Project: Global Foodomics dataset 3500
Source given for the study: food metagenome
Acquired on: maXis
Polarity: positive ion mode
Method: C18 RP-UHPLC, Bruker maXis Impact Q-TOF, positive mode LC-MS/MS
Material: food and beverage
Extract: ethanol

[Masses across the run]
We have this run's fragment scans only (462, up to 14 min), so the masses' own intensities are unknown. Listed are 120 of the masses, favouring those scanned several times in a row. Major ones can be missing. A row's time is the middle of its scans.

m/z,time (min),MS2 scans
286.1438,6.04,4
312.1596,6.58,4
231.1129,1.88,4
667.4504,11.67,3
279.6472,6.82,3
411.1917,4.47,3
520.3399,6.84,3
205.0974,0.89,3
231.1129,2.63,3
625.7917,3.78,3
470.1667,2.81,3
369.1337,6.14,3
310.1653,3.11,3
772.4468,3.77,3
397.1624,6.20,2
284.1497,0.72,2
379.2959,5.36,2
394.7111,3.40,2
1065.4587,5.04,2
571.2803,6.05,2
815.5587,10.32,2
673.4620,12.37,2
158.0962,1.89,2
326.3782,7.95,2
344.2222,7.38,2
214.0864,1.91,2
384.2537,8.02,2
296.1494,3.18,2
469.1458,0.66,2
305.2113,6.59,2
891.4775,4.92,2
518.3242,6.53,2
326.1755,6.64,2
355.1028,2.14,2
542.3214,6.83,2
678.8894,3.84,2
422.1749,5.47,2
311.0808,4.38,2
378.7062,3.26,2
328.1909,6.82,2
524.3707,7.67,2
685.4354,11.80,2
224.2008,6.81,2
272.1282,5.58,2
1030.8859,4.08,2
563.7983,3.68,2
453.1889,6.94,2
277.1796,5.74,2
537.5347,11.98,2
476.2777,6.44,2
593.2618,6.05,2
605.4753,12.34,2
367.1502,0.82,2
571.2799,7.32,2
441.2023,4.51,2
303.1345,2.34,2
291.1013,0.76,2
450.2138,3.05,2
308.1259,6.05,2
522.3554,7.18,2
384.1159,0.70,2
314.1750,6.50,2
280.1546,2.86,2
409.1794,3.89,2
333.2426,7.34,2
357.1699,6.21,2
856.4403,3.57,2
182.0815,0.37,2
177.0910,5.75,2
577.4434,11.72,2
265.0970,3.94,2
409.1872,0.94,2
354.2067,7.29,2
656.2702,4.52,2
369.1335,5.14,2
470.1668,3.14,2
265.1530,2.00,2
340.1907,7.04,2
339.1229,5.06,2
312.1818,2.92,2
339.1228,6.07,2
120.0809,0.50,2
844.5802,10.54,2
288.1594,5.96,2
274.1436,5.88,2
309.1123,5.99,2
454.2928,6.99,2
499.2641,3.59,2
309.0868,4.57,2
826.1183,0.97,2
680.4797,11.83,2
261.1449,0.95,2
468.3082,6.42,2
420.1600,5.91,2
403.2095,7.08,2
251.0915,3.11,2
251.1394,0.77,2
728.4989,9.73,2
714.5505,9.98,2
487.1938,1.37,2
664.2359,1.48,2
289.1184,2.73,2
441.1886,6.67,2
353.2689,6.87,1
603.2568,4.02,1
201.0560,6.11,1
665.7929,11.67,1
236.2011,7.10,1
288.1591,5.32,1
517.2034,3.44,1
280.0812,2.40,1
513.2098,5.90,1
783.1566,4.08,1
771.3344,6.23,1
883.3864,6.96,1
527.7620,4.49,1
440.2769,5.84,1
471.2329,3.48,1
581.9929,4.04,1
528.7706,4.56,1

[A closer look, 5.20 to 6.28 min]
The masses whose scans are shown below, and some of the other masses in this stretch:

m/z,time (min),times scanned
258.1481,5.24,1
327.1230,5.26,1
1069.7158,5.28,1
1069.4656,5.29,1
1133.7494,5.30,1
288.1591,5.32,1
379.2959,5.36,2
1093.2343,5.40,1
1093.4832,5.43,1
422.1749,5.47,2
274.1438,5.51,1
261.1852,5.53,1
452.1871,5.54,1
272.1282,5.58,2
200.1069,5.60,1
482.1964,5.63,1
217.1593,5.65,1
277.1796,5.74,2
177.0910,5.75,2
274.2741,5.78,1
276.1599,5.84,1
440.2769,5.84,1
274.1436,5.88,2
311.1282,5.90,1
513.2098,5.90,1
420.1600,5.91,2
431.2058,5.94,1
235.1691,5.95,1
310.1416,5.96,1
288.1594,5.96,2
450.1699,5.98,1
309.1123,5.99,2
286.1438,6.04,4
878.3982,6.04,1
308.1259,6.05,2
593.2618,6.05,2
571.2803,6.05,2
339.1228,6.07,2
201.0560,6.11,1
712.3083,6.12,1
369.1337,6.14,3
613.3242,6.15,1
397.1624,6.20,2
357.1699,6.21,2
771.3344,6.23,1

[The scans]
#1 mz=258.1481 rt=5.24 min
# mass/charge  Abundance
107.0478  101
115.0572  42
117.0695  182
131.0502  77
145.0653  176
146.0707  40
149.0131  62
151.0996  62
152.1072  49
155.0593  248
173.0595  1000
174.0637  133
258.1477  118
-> Ion formula C16H20NO2+; adduct and structure open.
Assigned peaks: m/z 117.0695 C9H9+ (loss of C7H11NO2); m/z 145.0653 C10H9O+ (loss of C6H11NO); m/z 152.1072 C9H14NO+ (loss of C7H6O); m/z 173.0595 C11H9O2+ (loss of C5H11N); m/z 258.1477 C16H20NO2+ precursor

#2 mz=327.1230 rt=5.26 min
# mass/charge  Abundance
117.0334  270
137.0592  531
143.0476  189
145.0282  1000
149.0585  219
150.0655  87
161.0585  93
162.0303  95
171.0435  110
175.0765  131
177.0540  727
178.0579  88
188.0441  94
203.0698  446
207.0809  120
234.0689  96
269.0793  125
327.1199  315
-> Tentatively 1,5-Bis(4-hydroxy-3-methoxyphenyl)-1,4-pentadien-3-one, COc1cc(C=CC(=O)C=Cc2ccc(O)c(OC)c2)ccc1O (C19H18O5, [M+H]+).
Possible structures for C19H18O5 [M+H]+ (probability): 1,5-Bis(4-hydroxy-3-methoxyphenyl)-1,4-pentadien-3-one, COc1cc(C=CC(=O)C=Cc2ccc(O)c(OC)c2)ccc1O: 0.58; 1,5-bis(2-hydroxy-5-methoxyphenyl)penta-1,4-dien-3-one, COc1ccc(O)c(C=CC(=O)C=Cc2cc(OC)ccc2O)c1: 0.09; none of these: 0.33
Assigned peaks: m/z 117.0334 C8H5O+; m/z 137.0592 C8H9O2+ (loss of C11H10O3); m/z 145.0282 C9H5O2+ (loss of C10H14O3); m/z 171.0435 C11H7O2+ (loss of C8H12O3); m/z 177.0540 C10H9O3+ (loss of C9H10O2); m/z 203.0698 C12H11O3+ (loss of C7H8O2); m/z 207.0809 C15H11O+ (loss of C4H8O4); m/z 327.1199 C19H19O5+ precursor

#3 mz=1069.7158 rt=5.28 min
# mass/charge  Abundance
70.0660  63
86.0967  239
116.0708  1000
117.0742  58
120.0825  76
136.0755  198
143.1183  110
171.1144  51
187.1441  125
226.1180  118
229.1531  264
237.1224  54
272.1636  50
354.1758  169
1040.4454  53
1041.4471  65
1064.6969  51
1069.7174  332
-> By mass alone: 143.1183 C7H15N2O+, 136.0755 C8H10NO+, 116.0708 C5H10NO2+, 86.0967 C5H12N+. Formula: undetermined. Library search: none.

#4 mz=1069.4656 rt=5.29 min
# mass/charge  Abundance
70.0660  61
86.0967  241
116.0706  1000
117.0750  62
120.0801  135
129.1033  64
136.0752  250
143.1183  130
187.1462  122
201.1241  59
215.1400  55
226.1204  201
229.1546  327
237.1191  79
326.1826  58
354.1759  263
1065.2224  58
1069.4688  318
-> By mass alone: 143.1183 C7H15N2O+, 120.0801 C8H10N+, 116.0706 C5H10NO2+, 86.0967 C5H12N+. Formula: undetermined. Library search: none.

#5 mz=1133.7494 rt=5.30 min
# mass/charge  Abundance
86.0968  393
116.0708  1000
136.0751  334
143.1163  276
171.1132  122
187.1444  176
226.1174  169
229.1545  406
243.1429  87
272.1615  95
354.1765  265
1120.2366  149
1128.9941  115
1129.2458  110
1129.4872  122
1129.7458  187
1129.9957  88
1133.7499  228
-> By mass alone: 116.0708 C5H10NO2+, 86.0968 C5H12N+. Formula: undetermined. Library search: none.

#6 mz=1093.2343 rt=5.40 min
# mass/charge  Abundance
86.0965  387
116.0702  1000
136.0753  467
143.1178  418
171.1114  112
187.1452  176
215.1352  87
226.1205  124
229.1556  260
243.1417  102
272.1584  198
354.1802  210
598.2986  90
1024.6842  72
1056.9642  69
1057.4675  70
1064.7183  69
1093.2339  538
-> By mass alone: 143.1178 C7H15N2O+, 116.0702 C5H10NO2+, 86.0965 C5H12N+. Formula: undetermined. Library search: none.

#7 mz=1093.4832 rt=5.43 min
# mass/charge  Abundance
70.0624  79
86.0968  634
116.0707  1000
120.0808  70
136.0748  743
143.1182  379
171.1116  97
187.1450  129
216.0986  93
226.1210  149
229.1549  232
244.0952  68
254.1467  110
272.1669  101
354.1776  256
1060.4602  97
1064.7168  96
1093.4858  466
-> By mass alone: 143.1182 C7H15N2O+, 120.0808 C8H10N+, 116.0707 C5H10NO2+, 86.0968 C5H12N+. Formula: undetermined. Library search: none.

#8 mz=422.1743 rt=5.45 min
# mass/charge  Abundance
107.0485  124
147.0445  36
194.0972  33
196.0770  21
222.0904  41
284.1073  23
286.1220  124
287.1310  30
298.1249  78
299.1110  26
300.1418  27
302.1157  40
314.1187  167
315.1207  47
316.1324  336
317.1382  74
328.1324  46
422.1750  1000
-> Tentative formulas, best first: C20H28N3O5S+, score 0.67. If right, neutral C20H27N3O5S, [M+H]+. Under C20H28N3O5S+: assigned product ions: 328.1324 C14H22N3O4S+, 316.1324 C13H22N3O4S+, 302.1157 C12H20N3O4S+, 300.1418 C18H22NOS+, 299.1110 C18H19O2S+, 298.1249 C18H20NOS+, 287.1310 C14H23O4S+, 286.1220 C12H20N3O3S+, 147.0445 C9H7O2+, 107.0485 C7H7O+. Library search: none.

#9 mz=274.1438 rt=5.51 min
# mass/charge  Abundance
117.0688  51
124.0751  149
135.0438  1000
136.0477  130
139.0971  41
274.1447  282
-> Likely Piperamide-C5:1, O=C(C=CCCc1ccc2c(c1)OCO2)N1CCCC1 (C16H19NO3, [M+H]+). Class: Benzodioxoles.
Possible structures for C16H19NO3 [M+H]+ (probability): Piperamide-C5:1, O=C(C=CCCc1ccc2c(c1)OCO2)N1CCCC1: 0.71; none of these: 0.29
Assigned peaks: m/z 117.0688 C9H9+ (loss of C7H11NO3); m/z 124.0751 C7H10NO+ (piece *C=CC(=O)N1CCCC1); m/z 135.0438 C8H7O2+ methylenedioxybenzyl or methoxybenzoyl; m/z 274.1447 C16H20NO3+ precursor

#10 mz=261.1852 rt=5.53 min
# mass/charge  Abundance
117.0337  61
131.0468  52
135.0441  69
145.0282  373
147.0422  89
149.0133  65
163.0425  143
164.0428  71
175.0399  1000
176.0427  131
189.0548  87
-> Ion formula C17H25O2+; adduct and structure open. This scan alone may not settle the call. Some main peaks are unassigned, so the spectrum may be mixed.

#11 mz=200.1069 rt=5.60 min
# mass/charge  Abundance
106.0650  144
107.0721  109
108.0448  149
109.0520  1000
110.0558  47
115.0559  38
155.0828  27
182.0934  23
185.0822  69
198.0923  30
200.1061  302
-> Tentatively 3-(4-methylanilino)phenol, Cc1ccc(Nc2cccc(O)c2)cc1 or a related isomer (C13H13NO, [M+H]+). Class: Benzene and substituted derivatives.
Assigned peaks: m/z 106.0650 C7H8N+ (loss of C6H6O); m/z 107.0721 C7H9N+•; m/z 108.0448 C6H6NO+ (loss of C7H8); m/z 109.0520 C6H7NO+•; m/z 200.1061 C13H14NO+ precursor

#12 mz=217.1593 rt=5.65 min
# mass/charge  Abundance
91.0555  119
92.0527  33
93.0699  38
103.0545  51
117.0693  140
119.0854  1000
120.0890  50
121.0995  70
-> Tentatively ar-Turmerone, CC(C)=CC(=O)CC(C)c1ccc(C)cc1 or a related isomer (C15H20O, [M+H]+). Class: Prenol lipids.
Possible structures for C15H20O [M+H]+ (probability): ar-Turmerone, CC(C)=CC(=O)CC(C)c1ccc(C)cc1: 0.47; none of these: 0.53
Assigned peaks: m/z 103.0545 C8H7+ (loss of C7H14O); m/z 117.0693 C9H9+ (loss of C6H12O); m/z 119.0854 C9H11+ (loss of C6H10O)

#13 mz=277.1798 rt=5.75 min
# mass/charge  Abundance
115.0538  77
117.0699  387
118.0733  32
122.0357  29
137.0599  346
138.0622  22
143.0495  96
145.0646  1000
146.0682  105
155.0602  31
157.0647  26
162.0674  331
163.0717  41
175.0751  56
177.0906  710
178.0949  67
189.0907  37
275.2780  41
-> [M+H-H2O]+ of 6-Gingerol (C17H26O4); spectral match. CCCCCC(O)CC(=O)CCc1ccc(O)c(OC)c1. Compound class: Phenols.
Assigned peaks: m/z 115.0538 C9H7+ (loss of C8H18O3); m/z 117.0699 C9H9+ (loss of C8H16O3); m/z 137.0599 C8H9O2+ (loss of C9H16O); m/z 143.0495 C10H7O+; m/z 145.0646 C10H9O+ (loss of C7H16O2); m/z 162.0674 C10H10O2+•; m/z 175.0751 C11H11O2+ (loss of C6H14O); m/z 177.0906 C11H13O2+ (loss of C6H12O); m/z 189.0907 C12H13O2+ (loss of C5H12O)

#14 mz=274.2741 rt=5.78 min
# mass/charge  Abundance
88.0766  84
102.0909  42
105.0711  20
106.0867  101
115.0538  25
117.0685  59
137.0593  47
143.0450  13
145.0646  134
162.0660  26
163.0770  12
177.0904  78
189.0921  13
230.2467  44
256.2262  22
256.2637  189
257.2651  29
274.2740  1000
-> Ion formula C16H36NO2+; adduct and structure open.
Possible structures (probability): Palmitic acid, CCCCCCCCCCCCCCCC(=O)O as [M+NH4]+: 0.23; Lauryldiethanolamine, CCCCCCCCCCCCN(CCO)CCO as [M+H]+: 0.17; none of these: 0.60
Assigned peaks: m/z 88.0766 C4H10NO+ (loss of C12H26O); m/z 102.0909 C5H12NO+ (loss of C11H24O); m/z 106.0867 C4H12NO2+ (loss of C12H24); m/z 230.2467 C14H32NO+ (loss of C2H4O); m/z 256.2637 C16H34NO+ (loss of H2O); m/z 274.2740 C16H36NO2+ precursor

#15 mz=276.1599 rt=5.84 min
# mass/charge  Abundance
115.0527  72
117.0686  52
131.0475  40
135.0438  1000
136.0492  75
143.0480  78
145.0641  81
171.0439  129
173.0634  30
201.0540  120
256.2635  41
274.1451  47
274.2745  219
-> Tentative composition C16H22NO3+. Class: Benzodioxoles. This scan alone may not settle the call.
Assigned peaks: m/z 135.0438 C8H7O2+ (loss of C8H15NO); m/z 145.0641 C10H9O+ (loss of C6H13NO2)

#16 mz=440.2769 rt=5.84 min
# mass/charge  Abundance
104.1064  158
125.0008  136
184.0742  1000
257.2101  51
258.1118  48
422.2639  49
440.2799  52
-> Lipid: LPC 12:0 (C20H42NO7P, [M+H]+).
Assigned peaks: m/z 104.1064 C5H14NO+; m/z 184.0742 C5H15NO4P+; m/z 257.2101 C15H29O3+ (loss of C5H14NO4P); m/z 440.2799 C20H43NO7P+ precursor

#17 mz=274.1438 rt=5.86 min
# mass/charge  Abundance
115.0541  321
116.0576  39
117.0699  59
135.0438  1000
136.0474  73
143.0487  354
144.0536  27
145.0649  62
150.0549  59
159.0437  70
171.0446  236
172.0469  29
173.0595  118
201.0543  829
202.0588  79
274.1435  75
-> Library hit: Piperlonguminine; C16H19NO3; [M+H]+; CC(C)CNC(=O)C=CC=Cc1ccc2c(c1)OCO2.
Assigned peaks: m/z 115.0541 C9H7+ (loss of C7H13NO3); m/z 117.0699 C9H9+ (loss of C7H11NO3); m/z 135.0438 C8H7O2+ (loss of C8H13NO); m/z 143.0487 C10H7O+ (loss of C6H13NO2); m/z 145.0649 C10H9O+ (loss of C6H11NO2); m/z 150.0549 C8H8NO2+ (loss of C8H12O); m/z 159.0437 C10H7O2+ (loss of C6H13NO); m/z 171.0446 C11H7O2+ (loss of C5H13NO); m/z 173.0595 C11H9O2+ (piece *C=CC=Cc1ccc2c(c1)OCO2); m/z 201.0543 C12H9O3+ (piece *C(=O)C=CC=Cc1ccc2c(c1)OCO2); m/z 274.1435 C16H20NO3+ precursor

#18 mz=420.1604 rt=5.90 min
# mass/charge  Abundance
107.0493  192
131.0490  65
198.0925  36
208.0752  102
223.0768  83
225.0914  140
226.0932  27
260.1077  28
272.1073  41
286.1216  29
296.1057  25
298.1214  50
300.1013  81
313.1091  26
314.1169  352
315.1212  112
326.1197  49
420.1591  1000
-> Reads as metal adduct ion.

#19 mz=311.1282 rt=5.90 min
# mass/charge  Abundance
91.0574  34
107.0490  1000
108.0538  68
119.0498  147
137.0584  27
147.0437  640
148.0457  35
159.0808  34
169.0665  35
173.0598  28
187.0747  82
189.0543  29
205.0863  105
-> Tentatively 5-hydroxy-1,7-bis(4-hydroxyphenyl)hepta-4,6-dien-3-one, O=C(C=C(O)C=Cc1ccc(O)cc1)CCc1ccc(O)cc1 (C19H18O4, [M+H]+).
Possible structures for C19H18O4 [M+H]+ (probability): 5-hydroxy-1,7-bis(4-hydroxyphenyl)hepta-4,6-dien-3-one, O=C(C=C(O)C=Cc1ccc(O)cc1)CCc1ccc(O)cc1: 0.70; O=C1C=C(c2ccc(O)cc2)OC(CCc2ccc(O)cc2)C1: 0.05; none of these: 0.25
Assigned peaks: m/z 107.0490 C7H7O+; m/z 119.0498 C8H7O+ (loss of C11H12O3); m/z 147.0437 C9H7O2+ (loss of C10H12O2); m/z 187.0747 C12H11O2+ (loss of C7H8O2); m/z 205.0863 C12H13O3+ (loss of C7H6O)

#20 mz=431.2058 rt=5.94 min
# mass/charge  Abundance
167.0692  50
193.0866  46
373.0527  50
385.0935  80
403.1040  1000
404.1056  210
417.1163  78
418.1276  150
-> Tentative composition C24H31O7+. This scan alone may not settle the call. Some main peaks are unassigned, so the spectrum may be mixed.

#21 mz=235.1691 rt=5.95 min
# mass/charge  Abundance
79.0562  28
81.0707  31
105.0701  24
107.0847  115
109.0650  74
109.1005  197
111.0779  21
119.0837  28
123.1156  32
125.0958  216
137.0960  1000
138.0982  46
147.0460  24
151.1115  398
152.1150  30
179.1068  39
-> C15H23O2+; most likely C15H22O2 as [M+H]+. No structure assigned.
Possible structures for C15H22O2 [M+H]+ (probability): CC(C)=CC(=O)CC(C)C1CCC(C)=CC1=O: 0.29; none of these: 0.71
Assigned peaks: m/z 107.0847 C8H11+ (loss of C7H12O2); m/z 109.0650 C7H9O+ (loss of C8H14O); m/z 109.1005 C8H13+ (loss of C7H10O2); m/z 125.0958 C8H13O+ (loss of C7H10O); m/z 137.0960 C9H13O+ (loss of C6H10O); m/z 151.1115 C10H15O+ (loss of C5H8O)

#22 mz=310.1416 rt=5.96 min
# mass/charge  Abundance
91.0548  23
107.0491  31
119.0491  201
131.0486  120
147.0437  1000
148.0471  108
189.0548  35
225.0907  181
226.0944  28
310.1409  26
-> Tentative composition C17H21NNaO3+. This scan alone may not settle the call.
Assigned peaks: m/z 119.0491 C8H7O+ (loss of C9H14NNaO2); m/z 131.0486 C9H7O+ (loss of C8H14NNaO2); m/z 147.0437 C9H7O2+ (loss of C8H14NNaO); m/z 225.0907 C15H13O2+; m/z 310.1409 C17H21NNaO3+ precursor

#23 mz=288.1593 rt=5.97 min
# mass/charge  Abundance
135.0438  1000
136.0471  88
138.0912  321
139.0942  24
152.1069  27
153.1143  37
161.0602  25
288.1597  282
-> Level 2: Piperanine | C17H21NO3 | [M+H]+ | O=C(C=CCCc1ccc2c(c1)OCO2)N1CCCCC1. (Organoheterocyclic compounds / Benzodioxoles).
Assigned peaks: m/z 135.0438 C8H7O2+ methylenedioxybenzyl or methoxybenzoyl; m/z 138.0912 C8H12NO+ (piece *C=CC(=O)N1CCCCC1); m/z 152.1069 C9H14NO+ (piece *CC=CC(=O)N1CCCCC1); m/z 161.0602 C10H9O2+ (loss of C7H13NO); m/z 288.1597 C17H22NO3+ precursor

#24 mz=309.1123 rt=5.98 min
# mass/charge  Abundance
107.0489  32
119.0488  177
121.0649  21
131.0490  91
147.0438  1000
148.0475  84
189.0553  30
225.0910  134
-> Level 2: Bisdemethoxycurcumin | C19H16O4 | [M+H]+ | O=C(C=Cc1ccc(O)cc1)CC(=O)C=Cc1ccc(O)cc1 The spectrum does not separate it from 5-hydroxy-1,7-bis(4-hydroxyphenyl)hepta-1,4,6-trien-3-one (O=C(C=Cc1ccc(O)cc1)C=C(O)C=Cc1ccc(O)cc1).
Assigned peaks: m/z 107.0489 C7H7O+; m/z 119.0488 C8H7O+ (loss of C11H10O3); m/z 121.0649 C8H9O+ (loss of C11H8O3); m/z 131.0490 C9H7O+ (loss of C10H10O3); m/z 147.0438 C9H7O2+ (loss of C10H10O2); m/z 189.0553 C11H9O3+ (loss of C8H8O); m/z 225.0910 C15H13O2+ (loss of C4H4O2)

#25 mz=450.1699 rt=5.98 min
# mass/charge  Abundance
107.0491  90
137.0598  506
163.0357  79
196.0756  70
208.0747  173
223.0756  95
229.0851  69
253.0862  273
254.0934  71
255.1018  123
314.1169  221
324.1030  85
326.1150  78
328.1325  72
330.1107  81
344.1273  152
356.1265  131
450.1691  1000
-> Tentative composition C29H24NO4+.
Assigned peaks: m/z 107.0491 C7H7O+; m/z 137.0598 C8H9O2+; m/z 196.0756 C13H10NO+; m/z 208.0747 C14H10NO+; m/z 223.0756 C15H11O2+; m/z 229.0851 C14H13O3+; m/z 253.0862 C16H13O3+ (loss of C13H11NO); m/z 254.0934 C16H14O3+•; m/z 255.1018 C16H15O3+ (loss of C13H9NO); m/z 314.1169 C21H16NO2+ (loss of C8H8O2); m/z 324.1030 C22H14NO2+ (loss of C7H10O2); m/z 328.1325 C22H18NO2+ (loss of C7H6O2); m/z 330.1107 C21H16NO3+ (loss of C8H8O); m/z 344.1273 C22H18NO3+ (loss of C7H6O); m/z 356.1265 C23H18NO3+ (loss of C6H6O); m/z 450.1691 C29H24NO4+ precursor

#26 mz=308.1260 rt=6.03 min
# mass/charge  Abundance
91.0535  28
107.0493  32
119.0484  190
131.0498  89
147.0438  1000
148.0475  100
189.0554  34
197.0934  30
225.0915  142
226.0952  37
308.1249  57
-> Likely Piperine, O=C(C=CC=Cc1ccc2c(c1)OCO2)N1CCCCC1 (C17H19NO3, [M+Na]+). Class: Benzodioxoles. This ion alone may not settle the call.
Assigned peaks: m/z 119.0484 C8H7O+ (loss of C9H12NNaO2); m/z 131.0498 C9H7O+ (loss of C8H12NNaO2); m/z 147.0438 C9H7O2+ (piece *C=Cc1ccc2c(c1)OCO2); m/z 225.0915 C15H13O2+ (loss of C2H6NNaO); m/z 308.1249 C17H19NNaO3+ precursor

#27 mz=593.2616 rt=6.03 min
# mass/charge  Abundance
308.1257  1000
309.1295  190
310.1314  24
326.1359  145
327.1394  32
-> Appears at about the same time as scan 26, and the two masses fit one molecule, C17H19NO3, as [M+Na]+ there and [2M+Na]+ here. So this ion is probably C34H38N2NaO6+.
Assigned peaks: m/z 308.1257 C17H19NNaO3+; m/z 326.1359 C17H21NNaO4+

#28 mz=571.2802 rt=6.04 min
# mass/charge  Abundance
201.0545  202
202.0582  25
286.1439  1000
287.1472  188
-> Appears at about the same time as scan 26, and the two masses fit one molecule, C17H19NO3, as [M+Na]+ there and [2M+H]+ here. The ion is then C34H39N2O6+.
Assigned peaks: m/z 201.0545 C12H9O3+; m/z 286.1439 C17H20NO3+

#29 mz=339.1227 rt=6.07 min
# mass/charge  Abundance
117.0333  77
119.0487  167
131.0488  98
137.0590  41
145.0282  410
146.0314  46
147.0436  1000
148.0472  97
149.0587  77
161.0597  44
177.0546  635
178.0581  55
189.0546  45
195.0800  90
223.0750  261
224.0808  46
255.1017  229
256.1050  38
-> [M+H]+, C20H18O5, COc1cc(C=CC(=O)CC(=O)C=Cc2ccc(O)cc2)ccc1O, Demethoxycurcumin [level 2].
Assigned peaks: m/z 117.0333 C8H5O+; m/z 119.0487 C8H7O+ (piece *C=Cc1ccc(O)cc1); m/z 131.0488 C9H7O+; m/z 137.0590 C8H9O2+; m/z 145.0282 C9H5O2+ (loss of C11H14O3); m/z 147.0436 C9H7O2+ coumaroyl acylium; m/z 149.0587 C9H9O2+ (loss of C11H10O3); m/z 161.0597 C10H9O2+ (piece *CC(=O)C=Cc1ccc(O)cc1); m/z 177.0546 C10H9O3+ feruloyl acylium; m/z 189.0546 C11H9O3+ (loss of C9H10O2); m/z 195.0800 C14H11O+ (loss of C6H8O4); m/z 223.0750 C15H11O2+ (loss of C5H8O3); m/z 255.1017 C16H15O3+ (loss of C4H4O2)

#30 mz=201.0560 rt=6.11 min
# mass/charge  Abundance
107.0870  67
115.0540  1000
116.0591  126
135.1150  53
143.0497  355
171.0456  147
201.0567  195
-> Ion formula C12H9O3+; adduct and structure open. Class: Benzodioxoles.
Assigned peaks: m/z 115.0540 C9H7+ (loss of C3H2O3); m/z 143.0497 C10H7O+ (loss of C2H2O2); m/z 201.0567 C12H9O3+ precursor

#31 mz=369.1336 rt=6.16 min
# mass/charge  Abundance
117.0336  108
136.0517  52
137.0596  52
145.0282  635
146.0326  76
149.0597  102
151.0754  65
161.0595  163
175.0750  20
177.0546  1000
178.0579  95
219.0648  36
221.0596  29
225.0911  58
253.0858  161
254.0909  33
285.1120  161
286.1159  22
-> [M+H]+ of curcumin (C21H20O6); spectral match. COc1cc(C=CC(=O)CC(=O)C=Cc2ccc(O)c(OC)c2)ccc1O The isomer COc1cc(C=CC(=O)C=C(O)C=Cc2ccc(O)c(OC)c2)ccc1O fits about as well.
Assigned peaks: m/z 117.0336 C8H5O+; m/z 137.0596 C8H9O2+; m/z 145.0282 C9H5O2+; m/z 149.0597 C9H9O2+; m/z 151.0754 C9H11O2+; m/z 161.0595 C10H9O2+; m/z 175.0750 C11H11O2+ (loss of C10H10O4); m/z 177.0546 C10H9O3+ (loss of C11H12O3); m/z 219.0648 C12H11O4+ (loss of C9H10O2); m/z 221.0596 C15H9O2+ (loss of C6H12O4); m/z 225.0911 C15H13O2+ (loss of C6H8O4); m/z 253.0858 C16H13O3+ (loss of C5H8O3); m/z 285.1120 C17H17O4+ (loss of C4H4O2)

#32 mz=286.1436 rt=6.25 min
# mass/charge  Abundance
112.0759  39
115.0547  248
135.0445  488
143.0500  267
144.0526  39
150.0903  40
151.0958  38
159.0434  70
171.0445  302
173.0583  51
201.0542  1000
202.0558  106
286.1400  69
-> This mass peaks at the same time as that of scan 26, and together they fit one molecule, C17H19NO3, as [M+Na]+ there and [M+H]+ here. Neutral formula C17H19NO3 ([M+H]+); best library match Piperine, SMILES O=C(C=CC=Cc1ccc2c(c1)OCO2)N1CCCCC1.
Assigned peaks: m/z 112.0759 C6H10NO+ (piece *C(=O)N1CCCCC1); m/z 115.0547 C9H7+ (loss of C8H13NO3); m/z 135.0445 C8H7O2+ (loss of C9H13NO); m/z 143.0500 C10H7O+ (loss of C7H13NO2); m/z 150.0903 C9H12NO+ (loss of C8H8O2); m/z 159.0434 C10H7O2+ (loss of C7H13NO); m/z 171.0445 C11H7O2+ (loss of C6H13NO); m/z 201.0542 C12H9O3+ (piece *C(=O)C=CC=Cc1ccc2c(c1)OCO2)

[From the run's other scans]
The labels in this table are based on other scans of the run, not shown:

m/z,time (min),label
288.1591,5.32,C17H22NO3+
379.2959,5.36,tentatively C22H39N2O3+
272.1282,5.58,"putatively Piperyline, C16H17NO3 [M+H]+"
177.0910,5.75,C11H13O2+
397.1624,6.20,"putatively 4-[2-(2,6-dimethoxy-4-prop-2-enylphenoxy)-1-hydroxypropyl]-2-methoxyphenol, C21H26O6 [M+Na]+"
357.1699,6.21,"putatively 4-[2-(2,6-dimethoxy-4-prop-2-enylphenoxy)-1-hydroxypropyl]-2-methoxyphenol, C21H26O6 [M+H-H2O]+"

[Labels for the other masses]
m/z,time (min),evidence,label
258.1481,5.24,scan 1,C16H20NO2+
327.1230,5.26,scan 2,"tentatively 1,5-Bis(4-hydroxy-3-methoxyphenyl)-1,4-pentadien-3-one, C19H18O5 [M+H]+"
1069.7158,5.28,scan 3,no label
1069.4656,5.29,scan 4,no label
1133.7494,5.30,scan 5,no label
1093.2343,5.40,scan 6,no label
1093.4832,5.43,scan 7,no label
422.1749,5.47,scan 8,no label
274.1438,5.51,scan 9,"likely Piperamide-C5:1, C16H19NO3 [M+H]+"
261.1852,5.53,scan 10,probably C17H25O2+ (the spectrum may be mixed)
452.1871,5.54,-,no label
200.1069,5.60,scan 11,"tentatively 3-(4-methylanilino)phenol or an isomer, C13H13NO [M+H]+"
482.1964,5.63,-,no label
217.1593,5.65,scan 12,"tentatively ar-Turmerone or an isomer, C15H20O [M+H]+"
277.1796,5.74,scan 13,"putatively 6-Gingerol, C17H26O4 [M+H-H2O]+"
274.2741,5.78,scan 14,C16H36NO2+
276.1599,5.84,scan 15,tentatively C16H22NO3+
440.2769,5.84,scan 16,"LPC 12:0, C20H42NO7P [M+H]+"
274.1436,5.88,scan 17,"putatively Piperlonguminine, C16H19NO3 [M+H]+"
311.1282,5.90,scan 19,"tentatively 5-hydroxy-1,7-bis(4-hydroxyphenyl)hepta-4,6-dien-3-one, C19H18O4 [M+H]+"
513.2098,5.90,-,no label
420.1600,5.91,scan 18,probably a metal adduct ion
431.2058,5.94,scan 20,tentatively C24H31O7+ (the spectrum may be mixed)
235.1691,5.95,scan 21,probably C15H22O2 [M+H]+
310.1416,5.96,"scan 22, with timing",probably [M+Na]+ of the molecule that gives 288.1594 (putatively Piperanine)
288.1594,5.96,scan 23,"putatively Piperanine, C17H21NO3 [M+H]+"
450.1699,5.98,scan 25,tentatively C29H24NO4+
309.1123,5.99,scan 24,"putatively Bisdemethoxycurcumin or an isomer, C19H16O4 [M+H]+"
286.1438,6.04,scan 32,"putatively Piperine, C17H19NO3 [M+H]+"
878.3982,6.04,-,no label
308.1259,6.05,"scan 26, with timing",probably [M+Na]+ of the molecule that gives 286.1438 (putatively Piperine)
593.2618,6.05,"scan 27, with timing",probably [2M+Na]+ of the molecule that gives 286.1438 (putatively Piperine)
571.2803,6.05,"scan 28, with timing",probably [2M+H]+ of the molecule that gives 286.1438 (putatively Piperine)
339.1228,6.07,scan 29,"putatively Demethoxycurcumin, C20H18O5 [M+H]+"
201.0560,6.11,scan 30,C12H9O3+
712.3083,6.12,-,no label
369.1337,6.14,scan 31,"putatively curcumin or an isomer, C21H20O6 [M+H]+"
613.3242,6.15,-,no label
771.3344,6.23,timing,probably [2M+Na]+ of the molecule that gives 397.1624 (C21H26O6)

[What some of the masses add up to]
- At 5.96 min, 2 masses probably come from one molecule, putatively Piperanine (C17H21NO3): 288.1594 [M+H]+ and 310.1416 [M+Na]+.
- At 6.04 min, 4 masses probably come from one molecule, putatively Piperine (C17H19NO3): 286.1438 [M+H]+, 308.1259 [M+Na]+, 571.2803 [2M+H]+ and 593.2618 [2M+Na]+.
- At 6.20 min, 2 masses probably come from one molecule, putatively 4-[2-(2,6-dimethoxy-4-prop-2-enylphenoxy)-1-hydroxypropyl]-2-methoxyphenol (C21H26O6): 397.1624 [M+Na]+ and 771.3344 [2M+Na]+.